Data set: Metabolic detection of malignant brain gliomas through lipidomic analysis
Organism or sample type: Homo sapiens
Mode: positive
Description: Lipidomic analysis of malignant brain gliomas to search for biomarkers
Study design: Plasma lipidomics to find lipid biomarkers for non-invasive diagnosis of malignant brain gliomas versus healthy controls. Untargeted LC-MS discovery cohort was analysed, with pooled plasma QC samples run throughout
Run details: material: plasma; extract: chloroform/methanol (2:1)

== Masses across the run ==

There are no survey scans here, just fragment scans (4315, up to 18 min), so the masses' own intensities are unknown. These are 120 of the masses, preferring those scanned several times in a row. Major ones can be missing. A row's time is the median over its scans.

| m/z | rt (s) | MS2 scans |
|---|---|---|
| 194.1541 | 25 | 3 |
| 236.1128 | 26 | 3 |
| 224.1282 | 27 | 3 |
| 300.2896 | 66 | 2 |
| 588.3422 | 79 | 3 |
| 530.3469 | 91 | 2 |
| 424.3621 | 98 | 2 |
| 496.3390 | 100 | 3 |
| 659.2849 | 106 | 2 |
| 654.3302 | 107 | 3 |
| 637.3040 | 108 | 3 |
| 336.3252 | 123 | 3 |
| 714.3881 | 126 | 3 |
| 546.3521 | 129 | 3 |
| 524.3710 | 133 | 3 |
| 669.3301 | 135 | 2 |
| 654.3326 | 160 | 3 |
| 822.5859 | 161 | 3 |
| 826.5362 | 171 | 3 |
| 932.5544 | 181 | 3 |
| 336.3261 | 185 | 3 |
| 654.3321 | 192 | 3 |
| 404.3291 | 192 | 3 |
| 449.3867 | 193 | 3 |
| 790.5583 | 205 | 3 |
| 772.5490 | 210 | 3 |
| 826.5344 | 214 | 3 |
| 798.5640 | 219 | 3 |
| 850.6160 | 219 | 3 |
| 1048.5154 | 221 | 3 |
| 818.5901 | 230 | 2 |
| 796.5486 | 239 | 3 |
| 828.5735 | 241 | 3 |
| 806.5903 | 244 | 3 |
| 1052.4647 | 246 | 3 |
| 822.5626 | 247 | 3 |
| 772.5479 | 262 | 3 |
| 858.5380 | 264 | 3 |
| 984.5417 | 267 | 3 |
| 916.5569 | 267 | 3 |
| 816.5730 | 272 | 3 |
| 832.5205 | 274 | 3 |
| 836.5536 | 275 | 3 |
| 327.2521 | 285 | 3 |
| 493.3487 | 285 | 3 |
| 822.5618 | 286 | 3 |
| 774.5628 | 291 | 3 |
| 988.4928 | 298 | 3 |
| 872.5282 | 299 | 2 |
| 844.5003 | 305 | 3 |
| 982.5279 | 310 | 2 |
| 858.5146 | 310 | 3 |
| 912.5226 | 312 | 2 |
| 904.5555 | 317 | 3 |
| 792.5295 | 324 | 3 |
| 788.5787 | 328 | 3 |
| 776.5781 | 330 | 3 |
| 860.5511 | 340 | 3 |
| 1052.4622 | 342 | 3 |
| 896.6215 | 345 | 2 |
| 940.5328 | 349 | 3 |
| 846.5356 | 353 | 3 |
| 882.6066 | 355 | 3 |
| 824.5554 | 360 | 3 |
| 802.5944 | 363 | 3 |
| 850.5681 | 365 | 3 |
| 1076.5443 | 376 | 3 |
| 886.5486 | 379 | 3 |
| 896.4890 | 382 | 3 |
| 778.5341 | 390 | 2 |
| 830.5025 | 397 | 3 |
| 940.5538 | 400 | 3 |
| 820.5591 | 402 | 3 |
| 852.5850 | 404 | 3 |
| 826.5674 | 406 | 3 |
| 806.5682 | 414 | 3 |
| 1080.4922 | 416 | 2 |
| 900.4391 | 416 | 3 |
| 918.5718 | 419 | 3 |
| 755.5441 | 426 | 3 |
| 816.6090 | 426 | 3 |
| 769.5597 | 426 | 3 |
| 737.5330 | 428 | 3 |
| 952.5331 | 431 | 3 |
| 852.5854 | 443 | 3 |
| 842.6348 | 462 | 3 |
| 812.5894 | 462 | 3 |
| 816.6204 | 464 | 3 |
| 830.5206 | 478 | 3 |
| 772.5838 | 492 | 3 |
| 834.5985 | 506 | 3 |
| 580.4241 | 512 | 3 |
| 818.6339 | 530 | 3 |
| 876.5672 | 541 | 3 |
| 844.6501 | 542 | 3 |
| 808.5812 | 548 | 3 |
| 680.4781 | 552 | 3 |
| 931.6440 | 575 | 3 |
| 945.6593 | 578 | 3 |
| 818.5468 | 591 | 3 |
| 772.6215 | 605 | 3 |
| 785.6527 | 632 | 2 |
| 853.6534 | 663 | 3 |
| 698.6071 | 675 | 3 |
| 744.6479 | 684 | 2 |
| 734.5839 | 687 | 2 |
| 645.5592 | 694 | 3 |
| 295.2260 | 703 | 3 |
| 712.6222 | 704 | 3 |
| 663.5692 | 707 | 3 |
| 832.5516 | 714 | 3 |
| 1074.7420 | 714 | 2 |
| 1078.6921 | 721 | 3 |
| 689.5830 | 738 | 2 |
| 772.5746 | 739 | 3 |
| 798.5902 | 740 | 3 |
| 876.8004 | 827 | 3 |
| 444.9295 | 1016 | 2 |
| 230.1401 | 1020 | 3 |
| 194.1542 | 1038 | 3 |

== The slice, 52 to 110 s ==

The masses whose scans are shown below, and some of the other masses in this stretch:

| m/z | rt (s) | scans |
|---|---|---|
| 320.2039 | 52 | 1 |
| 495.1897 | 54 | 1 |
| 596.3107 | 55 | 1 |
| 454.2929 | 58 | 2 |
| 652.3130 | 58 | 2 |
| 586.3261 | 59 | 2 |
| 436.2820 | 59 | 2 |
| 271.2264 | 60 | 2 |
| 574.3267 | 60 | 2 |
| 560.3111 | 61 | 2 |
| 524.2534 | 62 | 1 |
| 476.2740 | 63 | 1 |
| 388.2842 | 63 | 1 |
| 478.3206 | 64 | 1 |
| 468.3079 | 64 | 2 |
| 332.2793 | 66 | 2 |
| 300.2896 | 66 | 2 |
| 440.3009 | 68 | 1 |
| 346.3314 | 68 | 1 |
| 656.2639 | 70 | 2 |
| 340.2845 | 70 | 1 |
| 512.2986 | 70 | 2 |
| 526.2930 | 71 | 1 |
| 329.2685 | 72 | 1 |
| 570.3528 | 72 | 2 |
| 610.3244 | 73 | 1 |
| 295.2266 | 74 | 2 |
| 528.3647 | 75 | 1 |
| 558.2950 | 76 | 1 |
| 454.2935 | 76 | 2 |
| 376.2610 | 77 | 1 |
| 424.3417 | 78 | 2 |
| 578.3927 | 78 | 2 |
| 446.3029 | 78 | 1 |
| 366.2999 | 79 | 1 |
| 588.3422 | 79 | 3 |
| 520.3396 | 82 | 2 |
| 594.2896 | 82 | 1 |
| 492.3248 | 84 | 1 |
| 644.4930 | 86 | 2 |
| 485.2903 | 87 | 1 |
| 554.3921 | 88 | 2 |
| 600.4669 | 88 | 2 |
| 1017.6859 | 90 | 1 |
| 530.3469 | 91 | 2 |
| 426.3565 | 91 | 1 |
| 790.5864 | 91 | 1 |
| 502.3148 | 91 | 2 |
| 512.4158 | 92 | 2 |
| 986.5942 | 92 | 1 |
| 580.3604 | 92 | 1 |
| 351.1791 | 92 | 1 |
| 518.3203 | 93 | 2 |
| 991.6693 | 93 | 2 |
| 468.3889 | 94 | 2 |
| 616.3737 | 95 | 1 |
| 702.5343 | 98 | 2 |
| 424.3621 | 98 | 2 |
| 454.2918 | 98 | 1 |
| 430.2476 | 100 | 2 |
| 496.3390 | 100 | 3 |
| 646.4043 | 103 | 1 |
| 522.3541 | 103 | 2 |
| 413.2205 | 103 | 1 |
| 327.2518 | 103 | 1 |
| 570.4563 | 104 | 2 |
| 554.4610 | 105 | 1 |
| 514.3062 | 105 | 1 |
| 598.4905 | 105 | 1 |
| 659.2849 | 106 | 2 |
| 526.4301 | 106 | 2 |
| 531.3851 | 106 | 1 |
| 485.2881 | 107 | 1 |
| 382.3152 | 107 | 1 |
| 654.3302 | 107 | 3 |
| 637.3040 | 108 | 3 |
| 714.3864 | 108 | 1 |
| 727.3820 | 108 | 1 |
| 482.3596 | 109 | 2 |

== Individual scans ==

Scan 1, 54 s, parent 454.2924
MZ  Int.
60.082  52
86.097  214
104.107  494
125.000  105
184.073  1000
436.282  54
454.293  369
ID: Fragments are those of a lysophosphatidylcholine. Mass fits LPC 13:0, C21H44NO7P, as [M+H]+.
Annotated peaks: 60.082: C3H10N+; 86.097: C5H12N+; 104.107: C5H14NO+; 125.000: C2H6O4P+; 436.282: C21H43NO6P+; 454.293: precursor

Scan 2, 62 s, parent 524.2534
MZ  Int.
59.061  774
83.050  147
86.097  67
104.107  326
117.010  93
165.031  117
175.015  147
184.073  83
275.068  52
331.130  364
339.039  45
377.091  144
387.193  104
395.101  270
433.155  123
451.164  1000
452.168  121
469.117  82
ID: Small ions: 104.107 C5H14NO+, 86.097 C5H12N+, 59.061 C2H7N2+. Commonly read as 104.107 (choline), though other structures fit.

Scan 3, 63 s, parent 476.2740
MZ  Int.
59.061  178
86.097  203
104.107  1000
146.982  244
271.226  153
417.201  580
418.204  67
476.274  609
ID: Comes out with scan 1, and together they fit one molecule, C21H44NO7P, as [M+H]+ there and [M+Na]+ here. So this ion is probably C21H44NNaO7P+.
Annotated peaks: 86.097: C5H12N+; 104.107: C5H14NO+; 146.982: C2H5NaO4P+; 271.226: C16H31O3+; 417.201: C18H35NaO7P+; 476.274: precursor

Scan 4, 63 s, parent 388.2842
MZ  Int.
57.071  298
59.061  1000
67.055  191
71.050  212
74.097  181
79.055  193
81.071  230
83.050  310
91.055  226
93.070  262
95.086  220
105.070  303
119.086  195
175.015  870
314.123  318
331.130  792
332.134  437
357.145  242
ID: Best ion formula, uncertain: C24H38NO3+. The call may need more than this one scan. (p = 0.60).
Annotated peaks: 57.071: C4H9+; 67.055: C5H7+; 71.050: C4H7O+; 74.097: C4H12N+; 79.055: C6H7+; 81.071: C6H9+; 83.050: C5H7O+; 91.055: C7H7+; 93.070: C7H9+; 95.086: C7H11+; 105.070: C8H9+; 119.086: C9H11+

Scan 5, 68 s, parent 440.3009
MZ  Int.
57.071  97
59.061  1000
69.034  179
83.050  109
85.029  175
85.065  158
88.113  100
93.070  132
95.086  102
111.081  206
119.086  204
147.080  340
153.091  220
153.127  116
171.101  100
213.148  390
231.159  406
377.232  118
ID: Small ions: 119.086 C9H11+, 95.086 C7H11+, 93.070 C7H9+, 88.113 C5H14N+, 85.029 C4H5O2+, 69.034 C4H5O+, 59.061 C2H7N2+, 57.071 C4H9+.

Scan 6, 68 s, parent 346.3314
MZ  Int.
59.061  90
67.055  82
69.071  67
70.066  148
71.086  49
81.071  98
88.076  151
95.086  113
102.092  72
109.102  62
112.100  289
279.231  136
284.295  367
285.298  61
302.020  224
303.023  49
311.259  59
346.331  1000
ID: Best ion formula, uncertain: C20H44NO3+. (p = 0.53).
Annotated peaks: 67.055: C5H7+; 69.071: C5H9+; 71.086: C5H11+; 81.071: C6H9+; 95.086: C7H11+; 109.102: C8H13+; 284.295: C18H38NO+; 346.331: precursor

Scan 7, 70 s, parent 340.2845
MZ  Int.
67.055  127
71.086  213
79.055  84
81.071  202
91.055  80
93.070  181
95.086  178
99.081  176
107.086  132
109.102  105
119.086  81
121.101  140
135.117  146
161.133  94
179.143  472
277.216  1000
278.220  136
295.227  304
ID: Likely formula C20H34O3 ([M+NH4]+, ion C20H38NO3+). (p = 0.86).
Annotated peaks: 67.055: C5H7+; 71.086: C5H11+; 79.055: C6H7+; 81.071: C6H9+; 91.055: C7H7+; 93.070: C7H9+; 95.086: C7H11+; 99.081: C6H11O+; 107.086: C8H11+; 109.102: C8H13+; 119.086: C9H11+; 121.101: C9H13+; 135.117: C10H15+; 161.133: C12H17+; 179.143: C12H19O+; 277.216: C18H29O2+; 295.227: C18H31O3+

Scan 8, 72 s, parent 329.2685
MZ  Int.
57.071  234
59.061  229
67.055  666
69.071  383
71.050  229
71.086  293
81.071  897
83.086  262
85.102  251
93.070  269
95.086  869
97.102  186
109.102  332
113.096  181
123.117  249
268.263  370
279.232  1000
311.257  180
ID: Likely formula C19H36O4 ([M+H]+, ion C19H37O4+). (p = 0.83).
Annotated peaks: 57.071: C4H9+; 67.055: C5H7+; 69.071: C5H9+; 71.050: C4H7O+; 71.086: C5H11+; 81.071: C6H9+; 83.086: C6H11+; 85.102: C6H13+; 93.070: C7H9+; 95.086: C7H11+; 97.102: C7H13+; 109.102: C8H13+; 113.096: C7H13O+; 123.117: C9H15+; 279.232: C18H31O2+; 311.257: C19H35O3+

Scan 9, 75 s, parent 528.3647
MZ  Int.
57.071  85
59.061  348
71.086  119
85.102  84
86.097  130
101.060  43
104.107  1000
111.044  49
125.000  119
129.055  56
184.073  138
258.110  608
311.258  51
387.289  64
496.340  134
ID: Precursor loses CH4O to 496.340. Small ions: 104.107 C5H14NO+, 86.097 C5H12N+, 85.102 C6H13+, 71.086 C5H11+, 59.061 C2H7N2+, 57.071 C4H9+. Commonly read as 104.107 (choline), though other structures fit.

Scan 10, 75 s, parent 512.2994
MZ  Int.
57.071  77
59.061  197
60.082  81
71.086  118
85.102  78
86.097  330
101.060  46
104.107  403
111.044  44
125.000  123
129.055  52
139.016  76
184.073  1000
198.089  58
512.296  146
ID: A weak lead: PC 15:0;O, C23H46NO9P, [M+H]+. (p = 0.66).
Annotated peaks: 57.071: C4H9+; 60.082: C3H10N+; 71.086: C5H11+; 85.102: C6H13+; 86.097: C5H12N+; 101.060: C5H9O2+; 104.107: C5H14NO+; 111.044: C6H7O2+; 125.000: C2H6O4P+; 129.055: C6H9O3+; 139.016: C3H8O4P+; 198.089: C6H17NO4P+; 512.296: precursor

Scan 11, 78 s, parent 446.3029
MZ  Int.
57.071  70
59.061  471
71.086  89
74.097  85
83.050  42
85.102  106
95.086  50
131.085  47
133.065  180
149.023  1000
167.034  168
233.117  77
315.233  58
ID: Small ions: 95.086 C7H11+, 85.102 C6H13+, 74.097 C4H12N+, 71.086 C5H11+, 59.061 C2H7N2+, 57.071 C4H9+.

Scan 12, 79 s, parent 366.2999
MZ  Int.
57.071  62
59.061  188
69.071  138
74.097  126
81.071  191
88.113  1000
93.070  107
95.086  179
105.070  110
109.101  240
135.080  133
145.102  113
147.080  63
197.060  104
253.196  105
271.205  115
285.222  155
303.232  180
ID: Best ion formula, uncertain: C22H40NO3+. (p = 0.78).
Annotated peaks: 57.071: C4H9+; 69.071: C5H9+; 74.097: C4H12N+; 81.071: C6H9+; 88.113: C5H14N+; 93.070: C7H9+; 95.086: C7H11+; 105.070: C8H9+; 109.101: C8H13+; 135.080: C9H11O+; 145.102: C11H13+; 147.080: C10H11O+; 253.196: C19H25+; 271.205: C19H27O+; 285.222: C20H29O+; 303.232: C20H31O2+

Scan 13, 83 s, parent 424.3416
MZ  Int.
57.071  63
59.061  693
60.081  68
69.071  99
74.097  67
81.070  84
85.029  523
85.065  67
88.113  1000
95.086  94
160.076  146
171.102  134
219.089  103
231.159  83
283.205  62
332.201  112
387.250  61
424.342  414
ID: Ion formula C25H46NO4+; adduct and structure open. (p = 0.95). Likely class: Fatty Acyls. A better scan would help confirm this.
Annotated peaks: 57.071: C4H9+; 60.081: C3H10N+; 69.071: C5H9+; 74.097: C4H12N+; 81.070: C6H9+; 85.029: C4H5O2+; 85.065: C5H9O+; 88.113: C5H14N+; 95.086: C7H11+; 160.076: C10H10NO+; 171.102: C9H15O3+; 231.159: C12H23O4+; 424.342: precursor

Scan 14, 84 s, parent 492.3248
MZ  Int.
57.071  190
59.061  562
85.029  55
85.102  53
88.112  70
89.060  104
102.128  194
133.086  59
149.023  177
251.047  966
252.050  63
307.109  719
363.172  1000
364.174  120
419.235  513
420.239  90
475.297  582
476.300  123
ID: Tentatively bis(2,4-ditert-butylphenyl) hydrogen phosphate, CC(C)(C)c1ccc(OP(=O)(O)Oc2ccc(C(C)(C)C)cc2C(C)(C)C)c(C(C)(C)C)c1 (C28H43O4P, [M+NH4]+). (p = 0.61). Likely class: Organic phosphoric acids and derivatives.
Annotated peaks: 57.071: C4H9+; 85.102: C6H13+; 251.047: C12H12O4P+; 307.109: C16H20O4P+; 363.172: C20H28O4P+; 419.235: C24H36O4P+; 475.297: C28H44O4P+
Chance of each structure for C28H43O4P [M+NH4]+: bis(2,4-ditert-butylphenyl) hydrogen phosphate, CC(C)(C)c1ccc(OP(=O)(O)Oc2ccc(C(C)(C)C)cc2C(C)(C)C)c(C(C)(C)C)c1: 0.61; bis(2,6-ditert-butylphenyl) hydrogen phosphate, CC(C)(C)c1cccc(C(C)(C)C)c1OP(=O)(O)Oc1c(C(C)(C)C)cccc1C(C)(C)C: 0.04; bis(3,5-ditert-butylphenyl) hydrogen phosphate, CC(C)(C)c1cc(OP(=O)(O)Oc2cc(C(C)(C)C)cc(C(C)(C)C)c2)cc(C(C)(C)C)c1: 0.03; none of these: 0.32

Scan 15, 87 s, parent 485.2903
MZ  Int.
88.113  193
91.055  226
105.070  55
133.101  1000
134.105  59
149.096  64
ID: [M+H]+ of C29H40O6, probably CCCc1ccc(C2OC(C(O)CO)C3OC(c4ccc(CCC)cc4)OC(CCC)C3O2)cc1. (p = 0.74). Likely class: Benzene and substituted derivatives.
Annotated peaks: 91.055: C7H7+ benzyl/tropylium; 105.070: C8H9+; 133.101: C10H13+; 149.096: C10H13O+
Chance of each structure for C29H40O6 [M+H]+: CCCc1ccc(C2OC(C(O)CO)C3OC(c4ccc(CCC)cc4)OC(CCC)C3O2)cc1: 0.74; none of these: 0.26

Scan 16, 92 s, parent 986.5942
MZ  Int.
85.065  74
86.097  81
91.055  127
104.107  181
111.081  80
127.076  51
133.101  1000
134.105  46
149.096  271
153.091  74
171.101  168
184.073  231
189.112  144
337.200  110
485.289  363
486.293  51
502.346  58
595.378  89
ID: Appears at about the same time as scan 15, and together they fit one molecule, C29H40O6, as [M+H]+ there and [2M+NH4]+ here. [2M+NH4]+ of C29H40O6, probably CCCc1ccc(C2OC(C(O)CO)C3OC(c4ccc(CCC)cc4)OC(CCC)C3O2)cc1. This ion alone may not settle the call. (p = 0.74).
Annotated peaks: 85.065: C5H9O+; 86.097: C5H12N+; 91.055: C7H7+ benzyl/tropylium; 104.107: C5H14NO+; 111.081: C7H11O+; 127.076: C7H11O2+; 133.101: C10H13+; 149.096: C10H13O+; 153.091: C9H13O2+; 171.101: C9H15O3+; 189.112: C9H17O4+; 337.200: C19H29O5+; 485.289: C29H41O6+; 595.378: C40H51O4+

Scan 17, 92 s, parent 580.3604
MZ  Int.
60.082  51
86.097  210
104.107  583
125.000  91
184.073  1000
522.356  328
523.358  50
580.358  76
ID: Likely formula C28H54NO9P ([M+H]+, ion C28H55NO9P+). A better scan would help confirm this. (p = 0.87).
Annotated peaks: 60.082: C3H10N+; 86.097: C5H12N+; 104.107: C5H14NO+; 125.000: C2H6O4P+; 522.356: C26H53NO7P+; 580.358: precursor

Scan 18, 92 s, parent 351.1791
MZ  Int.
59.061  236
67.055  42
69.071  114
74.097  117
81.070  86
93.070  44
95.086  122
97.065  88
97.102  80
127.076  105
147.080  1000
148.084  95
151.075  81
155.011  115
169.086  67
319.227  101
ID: Best ion formula, uncertain: C17H28NaO6+. The call may need more than this one scan. (p = 0.53).
Annotated peaks: 67.055: C5H7+; 69.071: C5H9+; 81.070: C6H9+; 93.070: C7H9+; 95.086: C7H11+; 97.065: C6H9O+; 97.102: C7H13+; 127.076: C7H11O2+; 147.080: C10H11O+; 151.075: C9H11O2+; 169.086: C9H13O3+

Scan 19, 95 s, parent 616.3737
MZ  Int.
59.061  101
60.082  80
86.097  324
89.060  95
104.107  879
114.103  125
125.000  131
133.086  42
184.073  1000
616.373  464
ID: Small ions: 104.107 C5H14NO+, 89.060 C4H9O2+, 86.097 C5H12N+, 60.082 C3H10N+, 59.061 C2H7N2+. Commonly read as 104.107 (choline), though other structures fit.

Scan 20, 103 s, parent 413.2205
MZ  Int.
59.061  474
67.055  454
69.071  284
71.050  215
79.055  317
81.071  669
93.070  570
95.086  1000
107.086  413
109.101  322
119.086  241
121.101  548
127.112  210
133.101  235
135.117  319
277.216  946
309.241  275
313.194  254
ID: Small ions: 135.117 C10H15+, 133.101 C10H13+, 121.101 C9H13+, 119.086 C9H11+, 109.101 C8H13+, 107.086 C8H11+, 95.086 C7H11+, 93.070 C7H9+, 81.071 C6H9+, 79.055 C6H7+, 71.050 C4H7O+, 69.071 C5H9+, 67.055 C5H7+, 59.061 C2H7N2+.

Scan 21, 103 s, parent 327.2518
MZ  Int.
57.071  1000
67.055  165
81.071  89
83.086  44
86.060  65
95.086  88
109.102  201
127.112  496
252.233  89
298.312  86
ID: Ranked ion formulas (unconfirmed): C19H35O4+, score 0.74. The first would be C19H34O4 as [M+H]+. Under C19H35O4+: fragments: 127.112 C8H15O+, 109.102 C8H13+, 95.086 C7H11+, 83.086 C6H11+, 81.071 C6H9+, 67.055 C5H7+, 57.071 C4H9+.

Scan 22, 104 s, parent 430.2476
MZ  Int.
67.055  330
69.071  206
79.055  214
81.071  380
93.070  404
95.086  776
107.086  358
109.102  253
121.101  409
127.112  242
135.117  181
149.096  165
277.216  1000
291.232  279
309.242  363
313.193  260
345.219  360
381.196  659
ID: Small ions: 135.117 C10H15+, 121.101 C9H13+, 109.102 C8H13+, 107.086 C8H11+, 95.086 C7H11+, 93.070 C7H9+, 81.071 C6H9+, 79.055 C6H7+, 69.071 C5H9+, 67.055 C5H7+. Ranked ion formulas (unconfirmed): C27H32N3O2+, score 0.25.

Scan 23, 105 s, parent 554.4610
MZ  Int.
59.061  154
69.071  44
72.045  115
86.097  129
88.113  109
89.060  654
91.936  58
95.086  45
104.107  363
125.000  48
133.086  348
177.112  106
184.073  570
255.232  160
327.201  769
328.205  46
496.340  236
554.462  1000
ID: Small ions: 104.107 C5H14NO+, 95.086 C7H11+, 89.060 C4H9O2+, 88.113 C5H14N+, 86.097 C5H12N+, 72.045 C3H6NO+, 69.071 C5H9+, 59.061 C2H7N2+. Commonly read as 104.107 (choline), 89.060 (polyethylene glycol unit), though other structures fit.

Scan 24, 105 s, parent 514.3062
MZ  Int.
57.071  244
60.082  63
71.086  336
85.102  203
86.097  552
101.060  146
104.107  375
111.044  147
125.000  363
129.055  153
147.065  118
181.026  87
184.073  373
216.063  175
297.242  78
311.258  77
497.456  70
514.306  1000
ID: Small ions: 104.107 C5H14NO+, 86.097 C5H12N+, 85.102 C6H13+, 71.086 C5H11+, 60.082 C3H10N+, 57.071 C4H9+. Commonly read as 104.107 (choline), though other structures fit.

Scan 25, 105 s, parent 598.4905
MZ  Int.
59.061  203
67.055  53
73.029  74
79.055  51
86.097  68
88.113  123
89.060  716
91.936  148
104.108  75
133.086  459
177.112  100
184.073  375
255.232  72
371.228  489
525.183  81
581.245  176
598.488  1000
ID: Small ions: 104.108 C5H14NO+, 89.060 C4H9O2+, 88.113 C5H14N+, 86.097 C5H12N+, 79.055 C6H7+, 73.029 C3H5O2+, 67.055 C5H7+, 59.061 C2H7N2+. Commonly read as 89.060 (polyethylene glycol unit), though other structures fit.

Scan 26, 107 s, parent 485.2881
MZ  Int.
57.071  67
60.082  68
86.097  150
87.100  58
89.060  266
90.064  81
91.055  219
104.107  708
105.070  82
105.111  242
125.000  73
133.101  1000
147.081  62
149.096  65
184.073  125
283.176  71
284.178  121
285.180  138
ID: Small ions: 133.101 C10H13+, 105.070 C8H9+, 104.107 C5H14NO+, 91.055 C7H7+, 89.060 C4H9O2+, 86.097 C5H12N+, 60.082 C3H10N+, 57.071 C4H9+. Commonly read as 104.107 (choline), 91.055 (benzyl or tropylium), 89.060 (polyethylene glycol unit), though other structures fit.

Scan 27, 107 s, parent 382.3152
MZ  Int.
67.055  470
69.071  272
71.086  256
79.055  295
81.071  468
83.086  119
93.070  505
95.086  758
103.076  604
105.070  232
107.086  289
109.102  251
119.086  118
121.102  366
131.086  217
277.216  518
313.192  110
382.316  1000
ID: Small ions: 131.086 C10H11+, 121.102 C9H13+, 119.086 C9H11+, 109.102 C8H13+, 107.086 C8H11+, 105.070 C8H9+, 95.086 C7H11+, 93.070 C7H9+, 83.086 C6H11+, 81.071 C6H9+, 79.055 C6H7+, 71.086 C5H11+, 69.071 C5H9+, 67.055 C5H7+.

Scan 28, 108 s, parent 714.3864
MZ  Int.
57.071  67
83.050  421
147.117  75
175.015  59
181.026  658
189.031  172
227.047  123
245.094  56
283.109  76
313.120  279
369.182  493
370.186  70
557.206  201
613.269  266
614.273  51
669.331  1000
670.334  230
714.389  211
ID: Precursor loses C2H7N to 669.331. Small ions: 147.117 C11H15+, 57.071 C4H9+.

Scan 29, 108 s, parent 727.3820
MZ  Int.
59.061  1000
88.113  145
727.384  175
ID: Best ion formula, uncertain: C36H61N2O9P2+. This ion alone may not settle the call. (p = 0.77).
Annotated peaks: 59.061: C2H7N2+; 88.113: C5H14N+; 727.384: precursor

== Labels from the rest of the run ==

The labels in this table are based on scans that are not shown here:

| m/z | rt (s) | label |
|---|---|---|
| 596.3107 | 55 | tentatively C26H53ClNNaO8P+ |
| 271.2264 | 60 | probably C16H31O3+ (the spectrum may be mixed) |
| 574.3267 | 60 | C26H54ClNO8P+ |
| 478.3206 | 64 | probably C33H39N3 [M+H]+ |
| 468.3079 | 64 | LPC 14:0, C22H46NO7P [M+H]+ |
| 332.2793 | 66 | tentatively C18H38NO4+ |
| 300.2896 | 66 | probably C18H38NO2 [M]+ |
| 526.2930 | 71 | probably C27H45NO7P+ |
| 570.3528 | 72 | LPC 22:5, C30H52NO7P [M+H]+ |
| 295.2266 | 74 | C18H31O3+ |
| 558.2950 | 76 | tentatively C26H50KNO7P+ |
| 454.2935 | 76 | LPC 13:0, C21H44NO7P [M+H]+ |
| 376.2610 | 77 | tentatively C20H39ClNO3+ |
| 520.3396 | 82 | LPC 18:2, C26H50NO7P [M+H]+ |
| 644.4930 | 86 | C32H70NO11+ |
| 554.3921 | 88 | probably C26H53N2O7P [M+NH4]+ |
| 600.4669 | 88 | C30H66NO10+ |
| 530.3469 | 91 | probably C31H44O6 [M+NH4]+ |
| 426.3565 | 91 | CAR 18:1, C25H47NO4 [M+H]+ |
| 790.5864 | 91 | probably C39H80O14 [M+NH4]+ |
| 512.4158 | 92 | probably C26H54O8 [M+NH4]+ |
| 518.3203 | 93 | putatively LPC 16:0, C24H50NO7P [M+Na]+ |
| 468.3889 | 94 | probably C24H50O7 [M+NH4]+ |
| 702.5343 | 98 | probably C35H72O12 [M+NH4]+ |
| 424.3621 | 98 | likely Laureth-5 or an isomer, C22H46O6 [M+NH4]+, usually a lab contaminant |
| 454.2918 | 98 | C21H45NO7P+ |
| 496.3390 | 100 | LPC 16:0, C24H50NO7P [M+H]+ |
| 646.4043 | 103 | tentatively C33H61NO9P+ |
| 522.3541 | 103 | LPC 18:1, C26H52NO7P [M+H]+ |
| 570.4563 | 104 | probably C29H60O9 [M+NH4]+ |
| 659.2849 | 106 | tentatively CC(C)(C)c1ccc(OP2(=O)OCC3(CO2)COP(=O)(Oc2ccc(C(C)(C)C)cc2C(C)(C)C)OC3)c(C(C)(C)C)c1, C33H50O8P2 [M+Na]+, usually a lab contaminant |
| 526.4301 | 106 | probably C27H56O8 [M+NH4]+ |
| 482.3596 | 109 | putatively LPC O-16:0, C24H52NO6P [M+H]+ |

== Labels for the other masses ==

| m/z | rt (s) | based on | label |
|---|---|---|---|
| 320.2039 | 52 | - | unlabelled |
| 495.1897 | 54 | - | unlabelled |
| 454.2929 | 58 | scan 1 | LPC 13:0, C21H44NO7P [M+H]+ |
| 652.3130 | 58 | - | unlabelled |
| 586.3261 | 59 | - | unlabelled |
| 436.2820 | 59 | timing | probably [M+H-H2O]+ of the molecule that gives 454.2929 (LPC 13:0) |
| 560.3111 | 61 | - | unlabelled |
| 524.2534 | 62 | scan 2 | unlabelled |
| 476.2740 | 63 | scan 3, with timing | probably [M+Na]+ of the molecule that gives 454.2929 (LPC 13:0) |
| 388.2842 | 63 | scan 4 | tentatively C24H38NO3+ |
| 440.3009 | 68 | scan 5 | unlabelled |
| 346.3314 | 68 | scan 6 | tentatively C20H44NO3+ |
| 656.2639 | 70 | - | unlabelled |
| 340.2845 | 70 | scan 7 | probably C20H34O3 [M+NH4]+ |
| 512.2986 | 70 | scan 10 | tentatively PC 15:0;O, C23H46NO9P [M+H]+ |
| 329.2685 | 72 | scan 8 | probably C19H36O4 [M+H]+ |
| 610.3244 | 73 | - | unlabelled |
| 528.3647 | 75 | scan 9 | unlabelled |
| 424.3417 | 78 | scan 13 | probably C25H46NO4+ |
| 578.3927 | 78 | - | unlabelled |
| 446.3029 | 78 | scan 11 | unlabelled |
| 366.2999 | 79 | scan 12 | tentatively C22H40NO3+ |
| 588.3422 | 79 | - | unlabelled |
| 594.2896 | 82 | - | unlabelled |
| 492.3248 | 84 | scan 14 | tentatively bis(2,4-ditert-butylphenyl) hydrogen phosphate, C28H43O4P [M+NH4]+, usually a lab contaminant |
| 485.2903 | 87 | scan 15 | likely CCCc1ccc(C2OC(C(O)CO)C3OC(c4ccc(CCC)cc4)OC(CCC)C3O2)cc1, C29H40O6 [M+H]+ |
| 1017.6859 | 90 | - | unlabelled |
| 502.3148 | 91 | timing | probably [M+NH4]+ of the molecule that gives 485.2903 (C29H40O6) |
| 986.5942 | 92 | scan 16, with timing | probably [2M+NH4]+ of the molecule that gives 485.2903 (C29H40O6) |
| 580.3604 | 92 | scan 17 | probably C28H54NO9P [M+H]+ |
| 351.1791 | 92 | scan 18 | tentatively C17H28NaO6+ |
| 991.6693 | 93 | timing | probably [2M+H]+ of the molecule that gives 518.3203 (putatively LPC 16:0) |
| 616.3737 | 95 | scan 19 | unlabelled |
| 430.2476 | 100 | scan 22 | unlabelled |
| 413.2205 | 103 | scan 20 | unlabelled |
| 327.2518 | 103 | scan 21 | unlabelled |
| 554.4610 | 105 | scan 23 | unlabelled |
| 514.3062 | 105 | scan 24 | unlabelled |
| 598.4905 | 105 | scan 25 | unlabelled |
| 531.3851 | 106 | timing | probably [M+Na]+ of the molecule that gives 526.4301 (C27H56O8) |
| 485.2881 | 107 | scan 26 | unlabelled |
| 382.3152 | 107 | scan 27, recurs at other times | unlabelled (perhaps background, or a peak's tail) |
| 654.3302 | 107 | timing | probably [M+NH4]+ of the molecule that gives 659.2849 (C33H50O8P2), usually a lab contaminant |
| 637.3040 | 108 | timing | probably [M+H]+ of the molecule that gives 659.2849 (C33H50O8P2), usually a lab contaminant |
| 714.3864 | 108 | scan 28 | unlabelled |
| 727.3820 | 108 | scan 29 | tentatively C36H61N2O9P2+ |

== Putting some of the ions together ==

- At 58 s, 3 masses probably come from one molecule, LPC 13:0 (C21H44NO7P): 454.2929 [M+H]+, 476.2740 [M+Na]+ and 436.2820 [M+H-H2O]+.
- At 87 s, 3 masses probably come from one molecule, likely CCCc1ccc(C2OC(C(O)CO)C3OC(c4ccc(CCC)cc4)OC(CCC)C3O2)cc1 (C29H40O6): 485.2903 [M+H]+, 502.3148 [M+NH4]+ and 986.5942 [2M+NH4]+.
- At 93 s, 2 masses probably come from one molecule, putatively LPC 16:0 (C24H50NO7P): 518.3203 [M+Na]+ and 991.6693 [2M+H]+.
- At 106 s, 3 masses probably come from one molecule, tentatively CC(C)(C)c1ccc(OP2(=O)OCC3(CO2)COP(=O)(Oc2ccc(C(C)(C)C)cc2C(C)(C)C)OC3)c(C(C)(C)C)c1 (C33H50O8P2), usually a lab contaminant: 659.2849 [M+Na]+, 637.3040 [M+H]+ and 654.3302 [M+NH4]+.
- At 106 s, 2 masses probably come from one molecule, C27H56O8: 526.4301 [M+NH4]+ and 531.3851 [M+Na]+.